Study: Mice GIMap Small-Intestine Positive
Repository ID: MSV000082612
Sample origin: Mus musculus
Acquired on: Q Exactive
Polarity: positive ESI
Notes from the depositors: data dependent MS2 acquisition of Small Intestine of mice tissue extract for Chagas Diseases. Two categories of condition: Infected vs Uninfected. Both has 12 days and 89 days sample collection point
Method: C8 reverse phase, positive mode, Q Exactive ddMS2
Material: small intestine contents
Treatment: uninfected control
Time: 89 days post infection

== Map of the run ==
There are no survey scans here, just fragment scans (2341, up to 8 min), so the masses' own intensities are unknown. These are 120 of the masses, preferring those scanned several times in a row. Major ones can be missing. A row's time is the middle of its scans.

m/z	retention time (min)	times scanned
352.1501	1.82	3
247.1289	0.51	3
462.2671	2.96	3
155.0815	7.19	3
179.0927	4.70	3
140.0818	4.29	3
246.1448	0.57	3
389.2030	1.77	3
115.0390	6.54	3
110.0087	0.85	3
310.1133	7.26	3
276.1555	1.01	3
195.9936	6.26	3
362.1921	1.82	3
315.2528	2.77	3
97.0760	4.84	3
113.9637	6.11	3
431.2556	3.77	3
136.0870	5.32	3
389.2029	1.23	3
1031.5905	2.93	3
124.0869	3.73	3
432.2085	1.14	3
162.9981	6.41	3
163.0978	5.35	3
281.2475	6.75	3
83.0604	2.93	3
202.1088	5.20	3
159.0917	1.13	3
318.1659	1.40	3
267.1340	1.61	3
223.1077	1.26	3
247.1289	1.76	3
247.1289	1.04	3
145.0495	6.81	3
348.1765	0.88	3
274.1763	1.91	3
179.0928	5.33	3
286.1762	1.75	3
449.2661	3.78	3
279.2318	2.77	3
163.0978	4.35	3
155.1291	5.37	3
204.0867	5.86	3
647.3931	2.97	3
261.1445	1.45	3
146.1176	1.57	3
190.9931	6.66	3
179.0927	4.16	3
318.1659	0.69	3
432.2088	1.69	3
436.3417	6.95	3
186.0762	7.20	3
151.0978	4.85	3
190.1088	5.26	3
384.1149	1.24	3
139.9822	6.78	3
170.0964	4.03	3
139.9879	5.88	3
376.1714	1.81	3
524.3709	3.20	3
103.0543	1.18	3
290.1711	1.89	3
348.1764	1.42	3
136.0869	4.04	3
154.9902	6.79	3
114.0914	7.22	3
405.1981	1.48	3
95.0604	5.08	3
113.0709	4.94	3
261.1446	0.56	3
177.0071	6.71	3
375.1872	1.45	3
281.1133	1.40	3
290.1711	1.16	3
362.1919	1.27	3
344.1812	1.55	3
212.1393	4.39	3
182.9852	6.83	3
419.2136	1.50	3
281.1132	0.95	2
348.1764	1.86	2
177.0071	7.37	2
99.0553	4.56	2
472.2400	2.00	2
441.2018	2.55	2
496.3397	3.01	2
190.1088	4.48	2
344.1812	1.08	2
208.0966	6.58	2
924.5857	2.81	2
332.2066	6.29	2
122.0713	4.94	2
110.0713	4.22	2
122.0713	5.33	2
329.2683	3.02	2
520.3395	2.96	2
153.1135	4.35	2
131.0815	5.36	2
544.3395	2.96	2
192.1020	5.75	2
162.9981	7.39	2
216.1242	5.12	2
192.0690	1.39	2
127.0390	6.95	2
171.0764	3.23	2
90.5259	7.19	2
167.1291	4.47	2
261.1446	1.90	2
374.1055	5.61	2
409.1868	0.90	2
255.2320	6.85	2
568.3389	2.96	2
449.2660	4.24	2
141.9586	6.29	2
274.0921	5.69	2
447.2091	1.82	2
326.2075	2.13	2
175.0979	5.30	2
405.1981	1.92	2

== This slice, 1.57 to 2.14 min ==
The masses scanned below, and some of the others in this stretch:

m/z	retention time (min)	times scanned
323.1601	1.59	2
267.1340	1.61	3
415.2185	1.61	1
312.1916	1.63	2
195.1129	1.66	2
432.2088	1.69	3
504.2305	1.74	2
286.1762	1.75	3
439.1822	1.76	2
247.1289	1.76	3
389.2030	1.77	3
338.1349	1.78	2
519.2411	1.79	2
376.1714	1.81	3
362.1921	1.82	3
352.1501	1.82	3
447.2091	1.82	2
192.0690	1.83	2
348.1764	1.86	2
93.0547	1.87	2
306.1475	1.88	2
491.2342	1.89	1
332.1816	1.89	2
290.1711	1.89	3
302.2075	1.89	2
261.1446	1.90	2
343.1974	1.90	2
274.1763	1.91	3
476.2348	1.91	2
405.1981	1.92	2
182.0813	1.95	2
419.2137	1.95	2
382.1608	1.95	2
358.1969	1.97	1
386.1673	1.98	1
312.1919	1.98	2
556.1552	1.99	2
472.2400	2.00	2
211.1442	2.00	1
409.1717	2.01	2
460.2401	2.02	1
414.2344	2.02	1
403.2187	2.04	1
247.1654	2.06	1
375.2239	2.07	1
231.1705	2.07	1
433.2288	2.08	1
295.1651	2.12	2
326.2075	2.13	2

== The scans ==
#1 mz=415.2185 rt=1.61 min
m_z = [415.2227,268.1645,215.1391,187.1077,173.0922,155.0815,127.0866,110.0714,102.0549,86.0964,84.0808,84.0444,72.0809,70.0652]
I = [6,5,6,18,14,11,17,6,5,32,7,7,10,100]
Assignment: Ion C18H31N4O7+, likely [M+H]+ of C18H30N4O7; structure open. Estimated probability 0.99. Class: Polypeptides.
Peaks: 70.0652 C4H8N+; 72.0809 C4H10N+; 84.0444 C4H6NO+; 84.0808 C5H10N+; 86.0964 C5H12N+; 102.0549 C4H8NO2+; 110.0714 C5H8N3+; 127.0866 C6H11N2O+; 155.0815 C7H11N2O2+; 173.0922 C7H13N2O3+; 187.1077 C8H15N2O3+; 215.1391 C10H19N2O3+; 415.2227 precursor

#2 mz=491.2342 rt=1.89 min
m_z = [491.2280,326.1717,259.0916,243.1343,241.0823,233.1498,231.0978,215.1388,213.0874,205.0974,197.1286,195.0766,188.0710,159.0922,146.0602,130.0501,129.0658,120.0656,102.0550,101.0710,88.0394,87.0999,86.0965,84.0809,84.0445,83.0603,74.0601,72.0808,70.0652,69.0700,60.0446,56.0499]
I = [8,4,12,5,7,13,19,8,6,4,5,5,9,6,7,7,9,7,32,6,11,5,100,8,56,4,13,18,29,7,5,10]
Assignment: The ion is C20H35N4O10+. This ion alone may not settle the call. Estimated probability 0.96.
Peaks: 56.0499 C3H6N+; 60.0446 C2H6NO+; 69.0700 C5H9+; 70.0652 C4H8N+; 72.0808 C4H10N+; 74.0601 C3H8NO+; 83.0603 C4H7N2+; 84.0445 C4H6NO+; 84.0809 C5H10N+; 86.0965 C5H12N+; 88.0394 C3H6NO2+; 101.0710 C4H9N2O+; 102.0550 C4H8NO2+; 120.0656 C4H10NO3+; 129.0658 C5H9N2O2+; 130.0501 C5H8NO3+; 146.0602 C9H8NO+; 159.0922 C10H11N2+; 188.0710 C11H10NO2+; 195.0766 C9H11N2O3+; 197.1286 C10H17N2O2+; 205.0974 C11H13N2O2+; 213.0874 C9H13N2O4+; 215.1388 C10H19N2O3+; 231.0978 C9H15N2O5+; 233.1498 C10H21N2O4+; 241.0823 C10H13N2O5+; 243.1343 C11H19N2O4+; 259.0916 C10H15N2O6+; 326.1717 C15H24N3O5+

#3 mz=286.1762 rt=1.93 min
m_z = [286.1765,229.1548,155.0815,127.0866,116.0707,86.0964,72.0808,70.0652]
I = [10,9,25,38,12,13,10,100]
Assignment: Ion C13H24N3O4+, likely [M+H]+ of C13H23N3O4; structure open. Estimated probability 0.99.
Peaks: 70.0652 C4H8N+; 72.0808 C4H10N+; 86.0964 C5H12N+; 116.0707 C5H10NO2+; 127.0866 C6H11N2O+; 155.0815 C7H11N2O2+; 229.1548 C11H21N2O3+ (C2H3NO lost); 286.1765 precursor
Candidates for C13H23N3O4 [M+H]+, with the chance of each: Gly-Pro-Ile, CCC(C)C(NC(=O)C1CCCN1C(=O)CN)C(=O)O, p=0.16; Gly-Pro-Leu, CC(C)CC(NC(=O)C1CCCN1C(=O)CN)C(=O)O, p=0.10; not listed, p=0.74

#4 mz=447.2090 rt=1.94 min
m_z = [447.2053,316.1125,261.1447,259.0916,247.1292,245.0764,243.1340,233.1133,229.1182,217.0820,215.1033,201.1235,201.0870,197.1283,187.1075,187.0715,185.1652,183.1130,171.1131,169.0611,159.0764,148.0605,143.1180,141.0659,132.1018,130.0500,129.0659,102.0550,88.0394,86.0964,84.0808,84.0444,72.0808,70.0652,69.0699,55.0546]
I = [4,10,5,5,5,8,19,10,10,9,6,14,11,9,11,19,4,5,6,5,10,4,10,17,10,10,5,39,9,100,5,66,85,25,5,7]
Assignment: Ion C18H31N4O9+, likely [M+H]+ of C18H30N4O9; structure open. Estimated probability 0.93. Class: Polypeptides.
Peaks: 55.0546 C4H7+; 69.0699 C5H9+; 70.0652 C4H8N+; 72.0808 C4H10N+; 84.0444 C4H6NO+; 84.0808 C5H10N+; 86.0964 C5H12N+; 88.0394 C3H6NO2+; 102.0550 C4H8NO2+; 129.0659 C5H9N2O2+; 130.0500 C5H8NO3+; 132.1018 C6H14NO2+; 141.0659 C6H9N2O2+; 143.1180 C7H15N2O+; 148.0605 C5H10NO4+; 159.0764 C6H11N2O3+; 169.0611 C7H9N2O3+; 171.1131 C8H15N2O2+; 183.1130 C9H15N2O2+; 185.1652 C10H21N2O+; 187.0715 C7H11N2O4+; 187.1075 C8H15N2O3+; 197.1283 C10H17N2O2+; 201.0870 C8H13N2O4+; 201.1235 C9H17N2O3+; 215.1033 C9H15N2O4+; 217.0820 C8H13N2O5+; 229.1182 C10H17N2O4+; 233.1133 C9H17N2O5+; 243.1340 C11H19N2O4+; 245.0764 C9H13N2O6+; 247.1292 C10H19N2O5+; 259.0916 C10H15N2O6+; 261.1447 C11H21N2O5+; 447.2053 precursor

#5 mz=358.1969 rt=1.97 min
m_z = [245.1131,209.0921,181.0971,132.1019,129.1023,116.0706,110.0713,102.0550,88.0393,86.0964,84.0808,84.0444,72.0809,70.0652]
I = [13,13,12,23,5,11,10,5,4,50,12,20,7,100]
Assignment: Ion C16H28N3O6+, likely [M+H]+ of C16H27N3O6; structure open. Estimated probability 0.96. Class: Carboxylic acids and derivatives.
Peaks: 70.0652 C4H8N+; 72.0809 C4H10N+; 84.0444 C4H6NO+; 84.0808 C5H10N+; 86.0964 C5H12N+; 88.0393 C3H6NO2+; 102.0550 C4H8NO2+; 110.0713 C5H8N3+; 116.0706 C5H10NO2+; 129.1023 C6H13N2O+; 132.1019 C6H14NO2+; 181.0971 C9H13N2O2+; 209.0921 C10H13N2O3+; 245.1131 C10H17N2O5+
Candidates for C16H27N3O6 [M+H]+, with the chance of each: Pro-Glu-Ile, CCC(C)C(NC(=O)C(CCC(=O)O)NC(=O)C1CCCN1)C(=O)O, p=0.12; Glu-Ile-Pro, CCC(C)C(NC(=O)C(N)CCC(=O)O)C(=O)N1CCCC1C(=O)O, p=0.03; not listed, p=0.85

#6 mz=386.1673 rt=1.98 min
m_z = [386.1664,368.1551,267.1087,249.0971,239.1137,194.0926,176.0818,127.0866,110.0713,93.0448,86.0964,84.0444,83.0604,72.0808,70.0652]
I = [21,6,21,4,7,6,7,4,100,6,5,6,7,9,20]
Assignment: Ion C15H24N5O7+, likely [M+H]+ of C15H23N5O7; structure open. Estimated probability 0.96. Class: Polypeptides.
Peaks: 70.0652 C4H8N+; 72.0808 C4H10N+; 83.0604 C4H7N2+; 84.0444 C4H6NO+; 86.0964 C5H12N+; 93.0448 C5H5N2+; 110.0713 C5H8N3+; 127.0866 C6H11N2O+; 176.0818 C9H10N3O+; 194.0926 C9H12N3O2+; 239.1137 C10H15N4O3+; 249.0971 C10H17O7+; 267.1087 C11H15N4O4+; 386.1664 precursor
Candidates for C15H23N5O7 [M+H]+, with the chance of each: CC(O)C(NC(=O)C(CCC(=O)O)NC(=O)C(N)Cc1cnc[nH]1)C(=O)O, p=0.48; not listed, p=0.52

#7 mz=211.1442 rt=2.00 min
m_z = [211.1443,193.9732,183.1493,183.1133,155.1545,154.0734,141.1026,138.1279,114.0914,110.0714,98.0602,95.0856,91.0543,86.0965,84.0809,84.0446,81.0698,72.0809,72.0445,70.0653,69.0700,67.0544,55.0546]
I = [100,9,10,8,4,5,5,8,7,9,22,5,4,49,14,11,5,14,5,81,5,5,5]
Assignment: Formula C11H18N2O2, ion [M+H]+. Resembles Cyclo(proline-leucine) (C1(=O)C(CC(C)C)NC(=O)C2CCCN12) but not peak for peak; possibly an isomer. Compound class: Organic acids and derivatives > Carboxylic acids and derivatives.
Peaks: 70.0653 C4H8N+; 72.0445 C3H6NO+; 86.0965 C5H12N+; 98.0602 C5H8NO+; 114.0914 C6H12NO+ (C5H7NO lost); 138.1279 C9H16N+ (C2H3NO2 lost); 155.1545 C9H19N2+ (C2O2 lost); 183.1493 C10H19N2O+ (CO lost); 211.1443 precursor

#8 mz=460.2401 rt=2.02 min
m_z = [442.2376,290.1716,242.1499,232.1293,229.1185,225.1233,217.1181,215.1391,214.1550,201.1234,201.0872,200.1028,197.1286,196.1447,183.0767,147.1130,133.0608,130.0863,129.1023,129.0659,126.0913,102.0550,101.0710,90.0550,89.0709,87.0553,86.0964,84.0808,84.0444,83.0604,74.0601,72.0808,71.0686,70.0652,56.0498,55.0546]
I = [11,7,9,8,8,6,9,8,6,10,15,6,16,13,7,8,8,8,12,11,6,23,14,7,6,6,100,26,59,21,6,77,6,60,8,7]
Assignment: Ion C19H34N5O8+, likely [M+H]+ of C19H33N5O8; structure open. Estimated probability 0.92.
Peaks: 55.0546 C4H7+; 56.0498 C3H6N+; 70.0652 C4H8N+; 72.0808 C4H10N+; 74.0601 C3H8NO+; 83.0604 C4H7N2+; 84.0444 C4H6NO+; 84.0808 C5H10N+; 86.0964 C5H12N+; 87.0553 C3H7N2O+; 89.0709 C3H9N2O+; 90.0550 C3H8NO2+; 101.0710 C4H9N2O+; 102.0550 C4H8NO2+; 126.0913 C7H12NO+; 129.0659 C5H9N2O2+; 129.1023 C6H13N2O+; 130.0863 C6H12NO2+; 133.0608 C4H9N2O3+; 147.1130 C6H15N2O2+; 183.0767 C8H11N2O3+; 196.1447 C10H18N3O+; 197.1286 C10H17N2O2+; 200.1028 C8H14N3O3+; 201.0872 C8H13N2O4+; 201.1234 C9H17N2O3+; 214.1550 C10H20N3O2+; 215.1391 C10H19N2O3+; 217.1181 C9H17N2O4+; 225.1233 C11H17N2O3+; 229.1185 C10H17N2O4+; 232.1293 C9H18N3O4+; 242.1499 C11H20N3O3+; 290.1716 C12H24N3O5+

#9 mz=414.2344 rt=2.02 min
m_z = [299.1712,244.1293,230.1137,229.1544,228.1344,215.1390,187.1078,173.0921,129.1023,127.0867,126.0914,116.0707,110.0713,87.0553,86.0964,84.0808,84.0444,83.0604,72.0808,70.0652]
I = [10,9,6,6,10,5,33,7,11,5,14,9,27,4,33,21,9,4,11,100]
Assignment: Ion C18H32N5O6+, likely [M+H]+ of C18H31N5O6; structure open. Estimated probability 0.93.
Peaks: 70.0652 C4H8N+; 72.0808 C4H10N+; 83.0604 C4H7N2+; 84.0444 C4H6NO+; 84.0808 C5H10N+; 86.0964 C5H12N+; 87.0553 C3H7N2O+; 110.0713 C5H8N3+; 116.0707 C5H10NO2+; 126.0914 C7H12NO+; 127.0867 C6H11N2O+; 129.1023 C6H13N2O+; 173.0921 C7H13N2O3+; 187.1078 C8H15N2O3+; 215.1390 C10H19N2O3+; 228.1344 C10H18N3O3+; 229.1544 C11H21N2O3+; 230.1137 C9H16N3O4+; 244.1293 C10H18N3O4+; 299.1712 C13H23N4O4+

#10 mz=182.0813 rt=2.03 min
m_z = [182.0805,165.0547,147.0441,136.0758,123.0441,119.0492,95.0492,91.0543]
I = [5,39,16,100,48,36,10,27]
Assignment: [M+H]+, C9H11NO3, NC(Cc1ccc(O)cc1)C(=O)O, Tyrosine [level 2]. Belongs to Carboxylic acids and derivatives.
Peaks: 91.0543 C7H7+ (C2H5NO3 lost); 95.0492 C6H7O+ (C3H5NO2 lost); 119.0492 C8H7O+ (CH5NO2 lost); 123.0441 C7H7O2+ (C2H5NO lost); 136.0758 C8H10NO+ (CH2O2 lost); 147.0441 C9H7O2+ (H2O + NH3 lost); 165.0547 C9H9O3+ (NH3 lost); 182.0805 precursor

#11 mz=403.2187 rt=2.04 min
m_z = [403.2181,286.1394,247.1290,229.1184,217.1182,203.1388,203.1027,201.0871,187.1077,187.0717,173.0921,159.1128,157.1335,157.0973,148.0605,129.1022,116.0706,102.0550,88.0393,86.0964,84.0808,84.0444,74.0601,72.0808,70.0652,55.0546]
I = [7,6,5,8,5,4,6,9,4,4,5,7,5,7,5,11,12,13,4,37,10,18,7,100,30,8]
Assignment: Ion C17H31N4O7+, likely [M+H]+ of C17H30N4O7; structure open. Estimated probability 0.94.
Peaks: 55.0546 C4H7+; 70.0652 C4H8N+; 72.0808 C4H10N+; 74.0601 C3H8NO+; 84.0444 C4H6NO+; 84.0808 C5H10N+; 86.0964 C5H12N+; 88.0393 C3H6NO2+; 102.0550 C4H8NO2+; 116.0706 C5H10NO2+; 129.1022 C6H13N2O+; 148.0605 C5H10NO4+; 157.0973 C7H13N2O2+; 157.1335 C8H17N2O+; 159.1128 C7H15N2O2+; 173.0921 C7H13N2O3+; 187.0717 C7H11N2O4+; 187.1077 C8H15N2O3+; 201.0871 C8H13N2O4+; 203.1027 C8H15N2O4+; 203.1388 C9H19N2O3+; 217.1182 C9H17N2O4+; 229.1184 C10H17N2O4+; 247.1290 C10H19N2O5+; 286.1394 C12H20N3O5+; 403.2181 precursor

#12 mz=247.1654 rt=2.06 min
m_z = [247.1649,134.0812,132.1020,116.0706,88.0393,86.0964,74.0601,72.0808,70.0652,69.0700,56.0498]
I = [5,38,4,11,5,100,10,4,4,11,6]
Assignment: Ion C11H23N2O4+, likely [M+H]+ of C11H22N2O4; structure open. Estimated probability 0.99. Class: Carboxylic acids and derivatives.
Peaks: 56.0498 C3H6N+; 69.0700 C5H9+; 70.0652 C4H8N+; 72.0808 C4H10N+; 74.0601 C3H8NO+; 86.0964 C5H12N+; 88.0393 C3H6NO2+; 116.0706 C5H10NO2+; 132.1020 C6H14NO2+; 134.0812 C5H12NO3+; 247.1649 precursor

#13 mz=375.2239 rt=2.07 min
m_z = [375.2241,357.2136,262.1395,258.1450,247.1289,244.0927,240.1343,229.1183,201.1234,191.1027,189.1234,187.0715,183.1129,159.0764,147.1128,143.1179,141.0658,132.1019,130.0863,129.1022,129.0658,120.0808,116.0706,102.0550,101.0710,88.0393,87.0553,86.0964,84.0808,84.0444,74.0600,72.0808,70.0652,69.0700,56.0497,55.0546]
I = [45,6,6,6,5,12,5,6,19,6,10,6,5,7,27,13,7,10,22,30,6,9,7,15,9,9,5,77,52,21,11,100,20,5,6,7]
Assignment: Ion C16H31N4O6+, likely [M+H]+ of C16H30N4O6; structure open. Estimated probability 0.85. Class: Polypeptides.
Peaks: 55.0546 C4H7+; 56.0497 C3H6N+; 69.0700 C5H9+; 70.0652 C4H8N+; 72.0808 C4H10N+; 74.0600 C3H8NO+; 84.0444 C4H6NO+; 84.0808 C5H10N+; 86.0964 C5H12N+; 87.0553 C3H7N2O+; 88.0393 C3H6NO2+; 101.0710 C4H9N2O+; 102.0550 C4H8NO2+; 116.0706 C5H10NO2+; 120.0808 C8H10N+; 129.0658 C5H9N2O2+; 129.1022 C6H13N2O+; 130.0863 C6H12NO2+; 132.1019 C6H14NO2+; 141.0658 C6H9N2O2+; 143.1179 C7H15N2O+; 147.1128 C6H15N2O2+; 159.0764 C6H11N2O3+; 183.1129 C9H15N2O2+; 187.0715 C7H11N2O4+; 189.1234 C8H17N2O3+; 191.1027 C7H15N2O4+; 201.1234 C9H17N2O3+; 229.1183 C10H17N2O4+; 240.1343 C11H18N3O3+; 244.0927 C9H14N3O5+; 247.1289 C10H19N2O5+; 258.1450 C11H20N3O4+; 262.1395 C10H20N3O5+; 357.2136 C16H29N4O5+ (H2O lost); 375.2241 precursor
Candidates for C16H30N4O6 [M+H]+, with the chance of each: aspartylleucyllysine, CC(C)CC(NC(=O)C(N)CC(=O)O)C(=O)NC(CCCCN)C(=O)O, p=0.27; aspartylisoleucyllysine, CCC(C)C(NC(=O)C(N)CC(=O)O)C(=O)NC(CCCCN)C(=O)O, p=0.06; leucylaspartyllysine, CC(C)CC(N)C(=O)NC(CC(=O)O)C(=O)NC(CCCCN)C(=O)O, p=0.04; not listed, p=0.63

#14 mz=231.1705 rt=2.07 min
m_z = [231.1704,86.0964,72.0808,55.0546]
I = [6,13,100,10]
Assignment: Ion C11H23N2O3+, likely [M+H]+ of C11H22N2O3; structure open. Estimated probability 1.00. Class: Carboxylic acids and derivatives.
Peaks: 55.0546 C4H7+; 72.0808 C4H10N+; 86.0964 C5H12N+; 231.1704 precursor
Candidates for C11H22N2O3 [M+H]+, with the chance of each: Valylleucine, CC(C)CC(NC(=O)C(N)C(C)C)C(=O)O, p=0.08; ValylIsoleucine, CCC(C)C(NC(=O)C(N)C(C)C)C(=O)O, p=0.05; not listed, p=0.87

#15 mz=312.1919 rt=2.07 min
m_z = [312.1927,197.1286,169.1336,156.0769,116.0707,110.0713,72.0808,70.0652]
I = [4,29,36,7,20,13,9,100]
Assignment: Ion C15H26N3O4+, likely [M+H]+ of C15H25N3O4; structure open. Estimated probability 0.99.
Peaks: 70.0652 C4H8N+; 72.0808 C4H10N+; 110.0713 C5H8N3+; 116.0707 C5H10NO2+; 156.0769 C6H10N3O2+; 169.1336 C9H17N2O+; 197.1286 C10H17N2O2+; 312.1927 precursor

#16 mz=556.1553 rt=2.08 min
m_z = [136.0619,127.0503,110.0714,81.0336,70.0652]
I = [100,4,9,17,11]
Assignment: The ion is C20H27N7O10P+. Estimated probability 0.97.
Peaks: 70.0652 C4H8N+; 81.0336 C5H5O+; 110.0714 C5H8N3+; 127.0503 C5H7N2O2+; 136.0619 C5H6N5+

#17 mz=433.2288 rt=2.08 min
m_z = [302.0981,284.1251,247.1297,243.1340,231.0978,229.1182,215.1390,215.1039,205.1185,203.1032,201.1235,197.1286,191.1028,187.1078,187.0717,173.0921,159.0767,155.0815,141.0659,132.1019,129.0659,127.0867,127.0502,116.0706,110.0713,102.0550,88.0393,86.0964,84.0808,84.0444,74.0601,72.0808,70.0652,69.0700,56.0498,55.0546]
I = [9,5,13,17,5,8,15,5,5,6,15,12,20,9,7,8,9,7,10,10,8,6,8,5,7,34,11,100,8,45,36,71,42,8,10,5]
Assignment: Ion C18H33N4O8+, likely [M+H]+ of C18H32N4O8; structure open. Estimated probability 0.95.
Peaks: 55.0546 C4H7+; 56.0498 C3H6N+; 69.0700 C5H9+; 70.0652 C4H8N+; 72.0808 C4H10N+; 74.0601 C3H8NO+; 84.0444 C4H6NO+; 84.0808 C5H10N+; 86.0964 C5H12N+; 88.0393 C3H6NO2+; 102.0550 C4H8NO2+; 110.0713 C5H8N3+; 116.0706 C5H10NO2+; 127.0502 C5H7N2O2+; 127.0867 C6H11N2O+; 129.0659 C5H9N2O2+; 132.1019 C6H14NO2+; 141.0659 C6H9N2O2+; 155.0815 C7H11N2O2+; 159.0767 C6H11N2O3+; 173.0921 C7H13N2O3+; 187.0717 C7H11N2O4+; 187.1078 C8H15N2O3+; 191.1028 C7H15N2O4+; 197.1286 C10H17N2O2+; 201.1235 C9H17N2O3+; 203.1032 C8H15N2O4+; 205.1185 C8H17N2O4+; 215.1390 C10H19N2O3+; 229.1182 C10H17N2O4+; 231.0978 C9H15N2O5+; 243.1340 C11H19N2O4+; 247.1297 C10H19N2O5+; 284.1251 C12H18N3O5+; 302.0981 C11H16N3O7+

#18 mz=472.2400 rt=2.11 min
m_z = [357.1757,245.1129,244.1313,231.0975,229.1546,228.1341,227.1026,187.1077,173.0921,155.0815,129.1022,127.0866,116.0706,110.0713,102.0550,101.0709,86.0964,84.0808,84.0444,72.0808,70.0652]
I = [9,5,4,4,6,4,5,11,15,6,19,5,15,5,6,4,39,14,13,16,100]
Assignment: Ion C20H34N5O8+, likely [M+H]+ of C20H33N5O8; structure open. Estimated probability 0.93.
Peaks: 70.0652 C4H8N+; 72.0808 C4H10N+; 84.0444 C4H6NO+; 84.0808 C5H10N+; 86.0964 C5H12N+; 101.0709 C4H9N2O+; 102.0550 C4H8NO2+; 110.0713 C5H8N3+; 116.0706 C5H10NO2+; 127.0866 C6H11N2O+; 129.1022 C6H13N2O+; 155.0815 C7H11N2O2+; 173.0921 C7H13N2O3+; 187.1077 C8H15N2O3+; 227.1026 C10H15N2O4+; 228.1341 C10H18N3O3+; 229.1546 C11H21N2O3+; 231.0975 C9H15N2O5+; 245.1129 C10H17N2O5+

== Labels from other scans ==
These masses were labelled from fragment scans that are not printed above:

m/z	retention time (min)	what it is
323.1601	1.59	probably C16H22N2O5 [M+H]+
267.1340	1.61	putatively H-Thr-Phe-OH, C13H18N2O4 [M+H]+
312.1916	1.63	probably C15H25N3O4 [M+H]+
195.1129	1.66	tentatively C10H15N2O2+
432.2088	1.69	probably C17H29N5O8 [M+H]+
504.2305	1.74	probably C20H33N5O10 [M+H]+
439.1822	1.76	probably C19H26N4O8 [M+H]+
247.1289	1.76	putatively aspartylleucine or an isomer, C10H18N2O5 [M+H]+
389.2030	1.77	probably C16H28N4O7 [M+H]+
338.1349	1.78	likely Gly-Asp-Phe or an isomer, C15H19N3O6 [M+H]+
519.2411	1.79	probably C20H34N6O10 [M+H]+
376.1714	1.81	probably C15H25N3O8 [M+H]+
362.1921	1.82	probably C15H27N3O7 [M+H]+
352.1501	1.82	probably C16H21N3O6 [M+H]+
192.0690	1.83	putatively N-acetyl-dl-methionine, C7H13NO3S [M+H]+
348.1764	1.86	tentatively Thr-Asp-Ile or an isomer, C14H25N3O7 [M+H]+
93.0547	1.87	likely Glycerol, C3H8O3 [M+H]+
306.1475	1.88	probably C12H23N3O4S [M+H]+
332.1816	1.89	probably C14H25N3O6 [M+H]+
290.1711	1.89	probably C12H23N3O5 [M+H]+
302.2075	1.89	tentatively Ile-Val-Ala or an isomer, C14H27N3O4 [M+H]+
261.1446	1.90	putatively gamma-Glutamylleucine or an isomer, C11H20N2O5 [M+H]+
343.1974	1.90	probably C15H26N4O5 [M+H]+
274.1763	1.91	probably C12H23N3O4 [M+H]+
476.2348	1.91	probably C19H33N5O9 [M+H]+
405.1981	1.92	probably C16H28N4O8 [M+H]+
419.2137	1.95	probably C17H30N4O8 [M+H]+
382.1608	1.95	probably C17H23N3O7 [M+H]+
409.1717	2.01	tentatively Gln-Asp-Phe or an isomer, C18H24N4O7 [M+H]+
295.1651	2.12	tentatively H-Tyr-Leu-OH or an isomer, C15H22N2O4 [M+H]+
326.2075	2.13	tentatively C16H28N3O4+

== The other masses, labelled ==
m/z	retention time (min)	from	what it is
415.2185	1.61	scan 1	probably C18H30N4O7 [M+H]+
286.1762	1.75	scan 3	probably C13H23N3O4 [M+H]+
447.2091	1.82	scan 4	probably C18H30N4O9 [M+H]+
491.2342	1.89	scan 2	probably C20H35N4O10+
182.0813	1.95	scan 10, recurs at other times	putatively Tyrosine, C9H11NO3 [M+H]+ (perhaps background, or a peak's tail)
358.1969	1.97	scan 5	probably C16H27N3O6 [M+H]+
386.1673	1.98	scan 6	probably C15H23N5O7 [M+H]+
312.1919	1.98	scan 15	probably C15H25N3O4 [M+H]+
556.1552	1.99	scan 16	C20H27N7O10P+
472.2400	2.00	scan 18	probably C20H33N5O8 [M+H]+
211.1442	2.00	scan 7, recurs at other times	tentatively Cyclo(proline-leucine) or an isomer, C11H18N2O2 [M+H]+ (perhaps background, or a peak's tail)
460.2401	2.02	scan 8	probably C19H33N5O8 [M+H]+
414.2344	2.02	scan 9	probably C18H31N5O6 [M+H]+
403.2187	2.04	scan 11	probably C17H30N4O7 [M+H]+
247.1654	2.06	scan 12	probably C11H22N2O4 [M+H]+
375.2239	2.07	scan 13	probably C16H30N4O6 [M+H]+
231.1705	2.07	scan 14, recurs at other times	probably C11H22N2O3 [M+H]+ (perhaps background, or a peak's tail)
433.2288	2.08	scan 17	probably C18H32N4O8 [M+H]+